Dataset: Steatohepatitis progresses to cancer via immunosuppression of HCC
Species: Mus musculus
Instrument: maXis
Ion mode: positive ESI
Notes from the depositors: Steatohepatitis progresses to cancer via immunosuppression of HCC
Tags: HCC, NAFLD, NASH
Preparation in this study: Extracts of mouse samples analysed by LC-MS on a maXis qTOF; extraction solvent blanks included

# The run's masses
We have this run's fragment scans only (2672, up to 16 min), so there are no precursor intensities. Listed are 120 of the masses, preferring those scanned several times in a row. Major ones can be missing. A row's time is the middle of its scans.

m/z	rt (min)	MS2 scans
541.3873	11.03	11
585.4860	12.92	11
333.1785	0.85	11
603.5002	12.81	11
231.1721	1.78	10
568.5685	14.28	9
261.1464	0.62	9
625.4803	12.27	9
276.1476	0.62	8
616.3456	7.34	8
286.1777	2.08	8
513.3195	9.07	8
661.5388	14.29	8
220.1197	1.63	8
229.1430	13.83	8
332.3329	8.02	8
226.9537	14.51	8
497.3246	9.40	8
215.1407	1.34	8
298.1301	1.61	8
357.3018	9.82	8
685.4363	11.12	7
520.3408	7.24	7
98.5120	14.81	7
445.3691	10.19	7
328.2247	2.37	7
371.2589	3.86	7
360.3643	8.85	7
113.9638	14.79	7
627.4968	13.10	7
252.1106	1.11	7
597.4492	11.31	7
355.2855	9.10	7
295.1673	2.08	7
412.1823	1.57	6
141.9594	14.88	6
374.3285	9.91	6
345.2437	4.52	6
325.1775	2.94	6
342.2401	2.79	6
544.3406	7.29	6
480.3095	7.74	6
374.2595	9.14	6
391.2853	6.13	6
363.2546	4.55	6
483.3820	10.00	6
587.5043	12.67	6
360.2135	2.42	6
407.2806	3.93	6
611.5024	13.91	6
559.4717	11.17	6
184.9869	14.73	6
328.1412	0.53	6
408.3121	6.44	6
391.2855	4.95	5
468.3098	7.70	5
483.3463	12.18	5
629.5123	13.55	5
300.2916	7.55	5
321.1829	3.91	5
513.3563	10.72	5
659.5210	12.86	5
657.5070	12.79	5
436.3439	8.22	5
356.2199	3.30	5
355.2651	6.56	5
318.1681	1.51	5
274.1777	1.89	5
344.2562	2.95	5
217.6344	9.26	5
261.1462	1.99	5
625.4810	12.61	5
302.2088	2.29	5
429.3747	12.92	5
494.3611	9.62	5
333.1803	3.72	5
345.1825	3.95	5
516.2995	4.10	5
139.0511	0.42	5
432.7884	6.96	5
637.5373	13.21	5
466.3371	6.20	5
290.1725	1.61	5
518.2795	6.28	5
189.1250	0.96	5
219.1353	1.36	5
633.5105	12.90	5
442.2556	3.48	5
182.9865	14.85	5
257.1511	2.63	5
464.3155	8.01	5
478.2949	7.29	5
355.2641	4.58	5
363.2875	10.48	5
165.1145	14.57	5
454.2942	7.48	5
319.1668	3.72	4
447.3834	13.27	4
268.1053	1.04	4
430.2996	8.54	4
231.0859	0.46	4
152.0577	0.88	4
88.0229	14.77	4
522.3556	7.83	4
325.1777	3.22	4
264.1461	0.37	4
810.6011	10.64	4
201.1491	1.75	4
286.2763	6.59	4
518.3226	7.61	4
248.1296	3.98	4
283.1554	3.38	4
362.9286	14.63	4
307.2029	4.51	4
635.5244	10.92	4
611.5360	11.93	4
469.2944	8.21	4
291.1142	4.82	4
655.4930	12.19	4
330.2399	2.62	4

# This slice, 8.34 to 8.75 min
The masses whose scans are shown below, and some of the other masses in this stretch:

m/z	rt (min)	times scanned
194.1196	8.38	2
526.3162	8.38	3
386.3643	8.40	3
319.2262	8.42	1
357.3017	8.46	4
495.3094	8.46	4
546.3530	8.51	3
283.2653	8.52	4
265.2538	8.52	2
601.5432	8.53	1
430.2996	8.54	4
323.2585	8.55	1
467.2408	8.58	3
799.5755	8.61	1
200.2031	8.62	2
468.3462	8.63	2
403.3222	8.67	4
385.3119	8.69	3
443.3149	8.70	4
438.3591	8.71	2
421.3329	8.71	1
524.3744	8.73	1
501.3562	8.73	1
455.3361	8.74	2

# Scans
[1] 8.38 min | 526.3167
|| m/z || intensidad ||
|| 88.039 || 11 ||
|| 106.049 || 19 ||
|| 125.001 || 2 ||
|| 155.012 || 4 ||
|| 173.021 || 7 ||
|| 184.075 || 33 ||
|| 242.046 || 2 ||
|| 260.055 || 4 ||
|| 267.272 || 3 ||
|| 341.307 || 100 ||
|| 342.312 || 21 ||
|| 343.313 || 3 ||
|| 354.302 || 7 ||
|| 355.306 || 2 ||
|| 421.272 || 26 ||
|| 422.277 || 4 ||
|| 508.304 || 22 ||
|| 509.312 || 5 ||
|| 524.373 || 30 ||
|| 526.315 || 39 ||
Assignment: Probably LPS 18:0, C24H48NO9P, as [M+H]+.
Assigned peaks: 526.315 precursor; 508.304 C24H47NO8P+ (H2O lost); 421.272 C21H42O6P+; 354.302 C21H40NO3+; 341.307 C21H41O3+; 173.021 C3H10O6P+; 106.049 C3H8NO3+; 88.039 C3H6NO2+

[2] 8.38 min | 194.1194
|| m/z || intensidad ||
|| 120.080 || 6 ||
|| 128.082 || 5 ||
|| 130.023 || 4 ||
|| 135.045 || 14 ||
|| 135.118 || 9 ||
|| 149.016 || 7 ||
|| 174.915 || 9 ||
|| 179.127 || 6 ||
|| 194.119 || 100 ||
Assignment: Tentative composition C11H16NO2+.
Possible structures for C11H15NO2 [M+H]+ (probability): 1,3-Benzodioxolylbutanamine, CCC(N)Cc1ccc2c(c1)OCO2: 12%; none of these: 88%
Assigned peaks: 194.119 precursor; 135.118 C10H15+ (CHNO2 lost); 135.045 C8H7O2+ (C3H9N lost); 120.080 C8H10N+ (C3H6O2 lost)

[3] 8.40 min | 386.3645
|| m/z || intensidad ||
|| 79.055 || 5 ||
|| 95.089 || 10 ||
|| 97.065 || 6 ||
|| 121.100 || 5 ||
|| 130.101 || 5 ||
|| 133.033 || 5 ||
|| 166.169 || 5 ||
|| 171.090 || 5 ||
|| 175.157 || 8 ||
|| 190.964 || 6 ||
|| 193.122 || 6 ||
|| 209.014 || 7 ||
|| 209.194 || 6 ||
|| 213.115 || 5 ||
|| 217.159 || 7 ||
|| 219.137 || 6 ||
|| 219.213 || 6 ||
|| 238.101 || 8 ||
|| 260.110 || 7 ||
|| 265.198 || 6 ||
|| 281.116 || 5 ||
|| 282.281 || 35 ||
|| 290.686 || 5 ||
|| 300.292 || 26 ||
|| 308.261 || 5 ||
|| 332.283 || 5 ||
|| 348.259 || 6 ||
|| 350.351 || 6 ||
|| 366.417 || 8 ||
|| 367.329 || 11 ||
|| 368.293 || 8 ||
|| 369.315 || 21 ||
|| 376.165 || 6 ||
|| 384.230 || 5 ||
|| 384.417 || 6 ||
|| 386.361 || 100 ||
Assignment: Tentative composition C23H48NO3+.

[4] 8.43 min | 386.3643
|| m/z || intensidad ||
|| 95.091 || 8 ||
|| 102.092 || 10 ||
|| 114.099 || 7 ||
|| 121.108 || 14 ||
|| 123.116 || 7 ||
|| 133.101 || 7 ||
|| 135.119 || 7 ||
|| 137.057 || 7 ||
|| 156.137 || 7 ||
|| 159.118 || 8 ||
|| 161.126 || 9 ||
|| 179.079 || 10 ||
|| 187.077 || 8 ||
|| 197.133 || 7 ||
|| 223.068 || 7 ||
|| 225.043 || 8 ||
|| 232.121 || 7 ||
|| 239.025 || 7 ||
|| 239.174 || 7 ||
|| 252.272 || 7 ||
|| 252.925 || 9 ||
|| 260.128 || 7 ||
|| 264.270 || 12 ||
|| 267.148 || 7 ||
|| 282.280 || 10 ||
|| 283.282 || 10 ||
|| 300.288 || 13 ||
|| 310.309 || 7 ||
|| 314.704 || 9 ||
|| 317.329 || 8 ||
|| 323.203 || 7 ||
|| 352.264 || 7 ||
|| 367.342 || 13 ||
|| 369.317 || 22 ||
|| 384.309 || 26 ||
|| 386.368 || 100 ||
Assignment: Tentative composition C23H48NO3+. A better scan would help confirm this.

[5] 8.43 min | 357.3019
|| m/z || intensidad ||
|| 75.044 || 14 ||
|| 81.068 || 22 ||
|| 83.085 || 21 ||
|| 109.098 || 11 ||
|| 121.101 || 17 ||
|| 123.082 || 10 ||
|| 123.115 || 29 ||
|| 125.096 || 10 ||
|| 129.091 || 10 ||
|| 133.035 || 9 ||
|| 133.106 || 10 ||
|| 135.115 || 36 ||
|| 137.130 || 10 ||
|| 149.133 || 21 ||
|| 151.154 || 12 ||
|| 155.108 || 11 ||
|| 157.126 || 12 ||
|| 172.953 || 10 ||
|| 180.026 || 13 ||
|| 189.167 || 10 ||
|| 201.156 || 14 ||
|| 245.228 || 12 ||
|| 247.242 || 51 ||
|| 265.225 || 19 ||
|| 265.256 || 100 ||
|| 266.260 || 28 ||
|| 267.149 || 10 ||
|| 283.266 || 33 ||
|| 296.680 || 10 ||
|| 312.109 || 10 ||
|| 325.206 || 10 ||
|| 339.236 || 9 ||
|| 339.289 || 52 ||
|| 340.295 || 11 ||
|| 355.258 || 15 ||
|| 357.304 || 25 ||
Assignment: C21H41O4+; most likely C21H40O4 as [M+H]+. No structure assigned.
Assigned peaks: 357.304 precursor; 339.289 C21H39O3+ (H2O lost); 283.266 C18H35O2+ (C3H6O2 lost); 265.256 C18H33O+ (C3H8O3 lost); 247.242 C18H31+; 245.228 C18H29+; 155.108 C9H15O2+; 149.133 C11H17+; 129.091 C7H13O2+; 125.096 C8H13O+; 123.082 C8H11O+; 121.101 C9H13+; 83.085 C6H11+; 81.068 C6H9+; 75.044 C3H7O2+

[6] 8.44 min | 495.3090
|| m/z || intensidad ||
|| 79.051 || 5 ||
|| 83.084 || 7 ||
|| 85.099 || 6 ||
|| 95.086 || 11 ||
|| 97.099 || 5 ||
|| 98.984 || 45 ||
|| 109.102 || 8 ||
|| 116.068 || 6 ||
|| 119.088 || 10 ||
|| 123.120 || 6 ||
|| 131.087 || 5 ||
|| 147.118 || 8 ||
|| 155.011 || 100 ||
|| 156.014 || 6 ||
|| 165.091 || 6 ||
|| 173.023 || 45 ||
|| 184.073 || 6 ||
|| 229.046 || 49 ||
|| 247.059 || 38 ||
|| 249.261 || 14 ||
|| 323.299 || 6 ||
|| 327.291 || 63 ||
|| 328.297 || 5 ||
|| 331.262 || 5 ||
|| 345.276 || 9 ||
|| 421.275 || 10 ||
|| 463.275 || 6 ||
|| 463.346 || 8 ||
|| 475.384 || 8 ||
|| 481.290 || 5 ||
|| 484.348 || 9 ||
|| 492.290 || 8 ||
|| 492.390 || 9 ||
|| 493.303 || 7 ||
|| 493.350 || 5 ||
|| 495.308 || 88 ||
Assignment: Probably LPG O-18:2, C24H47O8P, as [M+H]+.
Assigned peaks: 481.290 C23H46O8P+ (CH2 lost); 421.275 C21H42O6P+ (C3H6O2 lost); 345.276 C23H37O2+; 331.262 C22H35O2+; 327.291 C20H39O3+; 323.299 C21H39O2+; 249.261 C18H33+; 229.046 C6H14O7P+; 165.091 C10H13O2+; 155.011 C3H8O5P+; 147.118 C11H15+; 131.087 C10H11+; 109.102 C8H13+; 98.984 H4O4P+; 95.086 C7H11+; 83.084 C6H11+

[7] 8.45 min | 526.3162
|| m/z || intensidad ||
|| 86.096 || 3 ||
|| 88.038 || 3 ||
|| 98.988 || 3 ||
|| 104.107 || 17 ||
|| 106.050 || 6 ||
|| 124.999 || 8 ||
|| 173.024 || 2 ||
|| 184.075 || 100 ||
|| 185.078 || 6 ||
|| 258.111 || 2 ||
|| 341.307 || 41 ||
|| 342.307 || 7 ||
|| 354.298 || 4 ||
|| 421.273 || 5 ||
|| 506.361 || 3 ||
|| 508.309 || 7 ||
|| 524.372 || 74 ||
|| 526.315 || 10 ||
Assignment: Probably LPS 18:0, C24H48NO9P, as [M+H]+.
Assigned peaks: 526.315 precursor; 508.309 C24H47NO8P+ (H2O lost); 421.273 C21H42O6P+; 341.307 C21H41O3+; 124.999 C2H6O4P+; 106.050 C3H8NO3+; 104.107 C5H14NO+

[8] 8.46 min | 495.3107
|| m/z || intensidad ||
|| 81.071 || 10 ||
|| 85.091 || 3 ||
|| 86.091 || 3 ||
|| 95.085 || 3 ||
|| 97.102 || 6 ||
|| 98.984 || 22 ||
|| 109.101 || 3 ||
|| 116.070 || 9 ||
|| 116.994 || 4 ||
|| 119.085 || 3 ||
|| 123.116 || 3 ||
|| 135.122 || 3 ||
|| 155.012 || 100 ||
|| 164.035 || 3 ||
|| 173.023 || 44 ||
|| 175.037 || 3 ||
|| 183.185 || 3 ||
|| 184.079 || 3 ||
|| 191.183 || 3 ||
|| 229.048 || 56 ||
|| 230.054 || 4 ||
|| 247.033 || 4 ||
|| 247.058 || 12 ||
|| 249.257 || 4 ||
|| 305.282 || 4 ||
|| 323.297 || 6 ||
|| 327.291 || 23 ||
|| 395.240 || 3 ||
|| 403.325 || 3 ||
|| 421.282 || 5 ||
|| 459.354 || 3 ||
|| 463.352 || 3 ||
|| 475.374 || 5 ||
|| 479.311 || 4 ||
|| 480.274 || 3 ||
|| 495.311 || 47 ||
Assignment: Probably LPG O-18:2, C24H47O8P, as [M+H]+.
Assigned peaks: 495.311 precursor; 327.291 C20H39O3+; 323.297 C21H39O2+; 98.984 H4O4P+; 97.102 C7H13+; 81.071 C6H9+

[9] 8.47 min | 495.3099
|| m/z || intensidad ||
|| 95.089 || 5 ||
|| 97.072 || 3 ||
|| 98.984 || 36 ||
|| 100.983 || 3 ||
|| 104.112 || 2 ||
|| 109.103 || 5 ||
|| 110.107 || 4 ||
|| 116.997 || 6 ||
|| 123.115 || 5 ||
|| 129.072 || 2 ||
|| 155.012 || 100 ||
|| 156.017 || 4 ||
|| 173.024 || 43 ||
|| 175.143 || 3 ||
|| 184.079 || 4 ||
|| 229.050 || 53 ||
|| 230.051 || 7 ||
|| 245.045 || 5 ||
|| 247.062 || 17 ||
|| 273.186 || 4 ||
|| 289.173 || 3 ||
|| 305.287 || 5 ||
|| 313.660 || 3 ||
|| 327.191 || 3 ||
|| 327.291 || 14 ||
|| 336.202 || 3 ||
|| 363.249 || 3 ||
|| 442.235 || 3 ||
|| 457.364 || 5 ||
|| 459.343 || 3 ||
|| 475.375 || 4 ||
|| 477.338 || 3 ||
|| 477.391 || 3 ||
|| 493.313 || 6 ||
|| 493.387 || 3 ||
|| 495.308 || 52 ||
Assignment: Probably LPG O-18:2, C24H47O8P, as [M+H]+.
Assigned peaks: 495.308 precursor; 327.291 C20H39O3+; 305.287 C21H37O+; 109.103 C8H13+; 98.984 H4O4P+

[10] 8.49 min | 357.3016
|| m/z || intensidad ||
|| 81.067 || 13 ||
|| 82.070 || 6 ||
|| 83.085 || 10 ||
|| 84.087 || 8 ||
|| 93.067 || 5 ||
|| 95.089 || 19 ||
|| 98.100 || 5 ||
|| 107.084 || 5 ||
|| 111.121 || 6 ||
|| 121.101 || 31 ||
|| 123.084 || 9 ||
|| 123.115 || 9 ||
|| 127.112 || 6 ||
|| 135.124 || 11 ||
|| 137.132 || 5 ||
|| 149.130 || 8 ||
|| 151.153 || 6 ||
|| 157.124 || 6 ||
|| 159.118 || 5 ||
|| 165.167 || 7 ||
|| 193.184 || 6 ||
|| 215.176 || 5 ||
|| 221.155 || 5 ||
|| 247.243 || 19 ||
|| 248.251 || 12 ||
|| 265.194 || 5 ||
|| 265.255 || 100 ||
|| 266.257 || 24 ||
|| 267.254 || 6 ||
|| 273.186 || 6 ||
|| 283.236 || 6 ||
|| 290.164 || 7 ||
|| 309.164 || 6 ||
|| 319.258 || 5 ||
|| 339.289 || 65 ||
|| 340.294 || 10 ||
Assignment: The ion is C21H41O4+. A better scan would help confirm this.
Assigned peaks: 339.289 C21H39O3+ (H2O lost); 265.255 C18H33O+ (C3H8O3 lost); 247.243 C18H31+; 159.118 C12H15+; 157.124 C9H17O2+; 137.132 C10H17+; 127.112 C8H15O+; 121.101 C9H13+; 107.084 C8H11+; 83.085 C6H11+

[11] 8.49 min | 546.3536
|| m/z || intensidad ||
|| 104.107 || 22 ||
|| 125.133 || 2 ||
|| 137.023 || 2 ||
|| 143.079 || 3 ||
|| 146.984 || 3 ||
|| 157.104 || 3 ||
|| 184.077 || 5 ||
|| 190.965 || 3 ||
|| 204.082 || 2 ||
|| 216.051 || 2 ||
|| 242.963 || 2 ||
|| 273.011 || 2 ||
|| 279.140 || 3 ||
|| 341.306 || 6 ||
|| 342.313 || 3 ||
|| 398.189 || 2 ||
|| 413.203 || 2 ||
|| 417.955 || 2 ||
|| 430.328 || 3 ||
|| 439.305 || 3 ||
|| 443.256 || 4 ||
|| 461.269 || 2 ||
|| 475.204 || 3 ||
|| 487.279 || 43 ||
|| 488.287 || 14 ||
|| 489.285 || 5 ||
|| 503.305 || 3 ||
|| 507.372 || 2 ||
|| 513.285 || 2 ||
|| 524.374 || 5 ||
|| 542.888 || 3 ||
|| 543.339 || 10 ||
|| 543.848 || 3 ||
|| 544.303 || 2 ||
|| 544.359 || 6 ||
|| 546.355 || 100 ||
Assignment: Probably LPC 18:0, C26H54NO7P, as [M+Na]+.
Assigned peaks: 546.355 precursor; 487.279 C23H45NaO7P+ (C3H9N lost); 461.269 C21H43NaO7P+ (C5H11N lost); 443.256 C21H41NaO6P+; 341.306 C21H41O3+; 184.077 C12H10NO+; 137.023 C7H5O3+; 125.133 C9H17+; 104.107 C5H14NO+

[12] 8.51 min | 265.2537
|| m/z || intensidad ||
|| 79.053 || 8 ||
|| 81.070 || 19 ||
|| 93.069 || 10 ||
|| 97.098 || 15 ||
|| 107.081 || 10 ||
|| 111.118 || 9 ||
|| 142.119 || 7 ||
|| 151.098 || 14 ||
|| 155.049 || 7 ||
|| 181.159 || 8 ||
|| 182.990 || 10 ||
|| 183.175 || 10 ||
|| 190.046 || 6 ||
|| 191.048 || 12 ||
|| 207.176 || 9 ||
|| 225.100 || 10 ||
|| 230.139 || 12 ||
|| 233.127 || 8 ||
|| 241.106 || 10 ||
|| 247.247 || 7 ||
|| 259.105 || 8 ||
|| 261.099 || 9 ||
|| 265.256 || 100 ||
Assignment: Tentative composition C18H33O+. May be an in-source fragment.

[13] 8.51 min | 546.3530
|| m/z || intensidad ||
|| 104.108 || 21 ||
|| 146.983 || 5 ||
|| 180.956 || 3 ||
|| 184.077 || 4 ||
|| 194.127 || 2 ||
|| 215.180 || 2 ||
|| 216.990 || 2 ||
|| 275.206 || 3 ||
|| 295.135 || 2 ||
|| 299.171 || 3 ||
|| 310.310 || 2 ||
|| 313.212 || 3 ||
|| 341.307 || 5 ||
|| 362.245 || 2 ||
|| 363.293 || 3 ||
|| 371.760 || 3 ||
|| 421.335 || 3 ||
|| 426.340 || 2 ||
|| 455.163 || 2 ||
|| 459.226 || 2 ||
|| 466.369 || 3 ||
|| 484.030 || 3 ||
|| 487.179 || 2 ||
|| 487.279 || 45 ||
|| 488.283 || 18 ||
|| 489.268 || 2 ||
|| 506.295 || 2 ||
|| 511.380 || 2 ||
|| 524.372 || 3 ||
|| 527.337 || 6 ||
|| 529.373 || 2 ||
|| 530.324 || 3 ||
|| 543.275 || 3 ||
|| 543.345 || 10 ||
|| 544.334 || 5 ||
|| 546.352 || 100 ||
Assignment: Tentatively the lipid LPC 18:0 (C26H54NO7P, [M+Na]+).
Assigned peaks: 546.352 precursor; 530.324 C25H50NNaO7P+ (CH4 lost); 487.279 C23H45NaO7P+ (C3H9N lost); 466.369 C24H53NO5P+ (C2HNaO2 lost); 426.340 C21H49NO5P+; 363.293 C23H39O3+; 341.307 C21H41O3+; 313.212 C14H34O5P+; 310.310 C20H40NO+; 215.180 C16H23+; 184.077 C12H10NO+; 104.108 C5H14NO+

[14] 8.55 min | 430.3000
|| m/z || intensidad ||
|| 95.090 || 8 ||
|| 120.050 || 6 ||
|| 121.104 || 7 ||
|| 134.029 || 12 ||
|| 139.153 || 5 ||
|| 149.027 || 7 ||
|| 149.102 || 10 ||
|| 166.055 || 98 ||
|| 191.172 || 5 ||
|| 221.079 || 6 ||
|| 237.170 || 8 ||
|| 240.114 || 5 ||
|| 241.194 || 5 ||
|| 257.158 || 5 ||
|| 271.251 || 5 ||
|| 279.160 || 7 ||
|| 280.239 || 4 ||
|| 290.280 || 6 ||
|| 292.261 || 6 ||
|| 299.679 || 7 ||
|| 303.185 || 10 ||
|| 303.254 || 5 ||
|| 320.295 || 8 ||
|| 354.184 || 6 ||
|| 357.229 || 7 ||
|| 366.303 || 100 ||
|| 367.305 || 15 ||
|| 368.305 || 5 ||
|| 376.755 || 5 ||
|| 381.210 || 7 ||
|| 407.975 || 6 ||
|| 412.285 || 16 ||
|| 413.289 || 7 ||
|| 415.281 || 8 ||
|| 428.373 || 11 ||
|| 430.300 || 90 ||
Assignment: Tentative composition C23H44NO4S+.
Assigned peaks: 430.300 precursor; 412.285 C23H42NO3S+ (H2O lost); 366.303 C22H40NO3+ (CH4OS lost); 320.295 C21H38NO+; 303.254 C17H35O4+; 292.261 C19H34NO+; 257.158 C14H25O2S+; 237.170 C15H25S+; 166.055 C5H12NO3S+; 149.102 C7H17OS+; 149.027 C5H9O3S+; 134.029 C4H8NO2S+; 120.050 C4H10NOS+

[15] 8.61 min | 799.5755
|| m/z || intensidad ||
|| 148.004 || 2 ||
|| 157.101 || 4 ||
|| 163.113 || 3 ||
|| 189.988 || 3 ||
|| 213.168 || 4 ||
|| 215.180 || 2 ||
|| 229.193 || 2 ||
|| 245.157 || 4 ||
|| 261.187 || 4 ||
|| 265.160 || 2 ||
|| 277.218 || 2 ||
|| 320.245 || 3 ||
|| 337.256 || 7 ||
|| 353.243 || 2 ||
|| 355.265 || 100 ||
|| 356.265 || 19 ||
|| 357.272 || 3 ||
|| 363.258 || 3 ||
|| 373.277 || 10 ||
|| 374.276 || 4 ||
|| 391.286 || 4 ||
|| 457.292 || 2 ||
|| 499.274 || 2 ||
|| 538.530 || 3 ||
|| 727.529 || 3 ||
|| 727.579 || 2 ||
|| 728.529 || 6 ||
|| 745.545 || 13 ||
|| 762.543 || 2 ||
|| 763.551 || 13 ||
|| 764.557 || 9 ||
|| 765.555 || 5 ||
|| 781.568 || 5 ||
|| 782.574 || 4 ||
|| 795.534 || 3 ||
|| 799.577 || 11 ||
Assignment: C48H79O9+; most likely C48H78O9 as [M+H]+. No structure assigned.
Possible structures for C48H78O9 [M+H]+ (probability): CC(CCC(=O)OC1CCC2(C)C(C1)CC(O)C1C2CC(O)C2(C)C(C(C)CCC(=O)O)CCC12)C1CCC2C3C(O)CC4CC(O)CCC4(C)C3CC(O)C12C: 48%; CC(CCC(=O)OC(=O)CCC(C)C1CCC2C3C(O)CC4CC(O)CCC4(C)C3CC(O)C12C)C1CCC2C3C(O)CC4CC(O)CCC4(C)C3CC(O)C12C: 7%; none of these: 45%
Assigned peaks: 799.577 precursor; 781.568 C48H77O8+ (H2O lost); 763.551 C48H75O7+ (2 H2O lost); 745.545 C48H73O6+ (3 H2O lost); 391.286 C24H39O4+; 373.277 C24H37O3+; 355.265 C24H35O2+; 261.187 C17H25O2+; 245.157 C16H21O2+

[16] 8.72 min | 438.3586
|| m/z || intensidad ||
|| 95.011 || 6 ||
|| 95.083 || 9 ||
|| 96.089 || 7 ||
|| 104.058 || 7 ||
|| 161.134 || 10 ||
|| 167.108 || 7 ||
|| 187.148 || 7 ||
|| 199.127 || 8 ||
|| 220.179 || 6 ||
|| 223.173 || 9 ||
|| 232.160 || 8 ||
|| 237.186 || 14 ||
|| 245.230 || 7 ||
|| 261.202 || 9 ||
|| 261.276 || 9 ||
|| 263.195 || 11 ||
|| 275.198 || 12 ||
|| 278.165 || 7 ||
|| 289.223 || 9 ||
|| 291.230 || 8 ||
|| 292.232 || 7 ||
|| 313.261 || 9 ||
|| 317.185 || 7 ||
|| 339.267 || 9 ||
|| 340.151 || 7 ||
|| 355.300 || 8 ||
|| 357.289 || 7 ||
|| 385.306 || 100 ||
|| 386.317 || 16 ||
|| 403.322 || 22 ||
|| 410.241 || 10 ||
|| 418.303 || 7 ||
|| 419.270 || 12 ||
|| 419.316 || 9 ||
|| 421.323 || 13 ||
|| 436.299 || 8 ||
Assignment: Tentative composition C26H48NO4+.

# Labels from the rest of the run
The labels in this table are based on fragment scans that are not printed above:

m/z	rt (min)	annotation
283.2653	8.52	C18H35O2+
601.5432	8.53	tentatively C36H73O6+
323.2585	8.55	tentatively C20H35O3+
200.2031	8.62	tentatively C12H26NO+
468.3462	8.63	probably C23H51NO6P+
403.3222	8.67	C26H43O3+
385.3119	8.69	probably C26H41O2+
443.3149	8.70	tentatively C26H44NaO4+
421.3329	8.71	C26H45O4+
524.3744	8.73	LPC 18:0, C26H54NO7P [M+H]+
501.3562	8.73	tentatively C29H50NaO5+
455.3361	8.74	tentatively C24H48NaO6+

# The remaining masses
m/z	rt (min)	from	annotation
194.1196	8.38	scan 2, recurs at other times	tentatively C11H16NO2+ (perhaps background, or a peak's tail)
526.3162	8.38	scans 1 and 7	likely LPS 18:0, C24H48NO9P [M+H]+
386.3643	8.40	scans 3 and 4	tentatively C23H48NO3+
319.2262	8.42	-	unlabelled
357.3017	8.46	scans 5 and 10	probably C21H40O4 [M+H]+
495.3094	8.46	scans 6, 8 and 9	likely LPG O-18:2, C24H47O8P [M+H]+
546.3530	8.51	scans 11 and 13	likely LPC 18:0, C26H54NO7P [M+Na]+
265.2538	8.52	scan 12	tentatively C18H33O+
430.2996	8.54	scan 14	tentatively C23H44NO4S+
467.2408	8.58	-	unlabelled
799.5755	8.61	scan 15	probably C48H78O9 [M+H]+
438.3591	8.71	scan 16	tentatively C26H48NO4+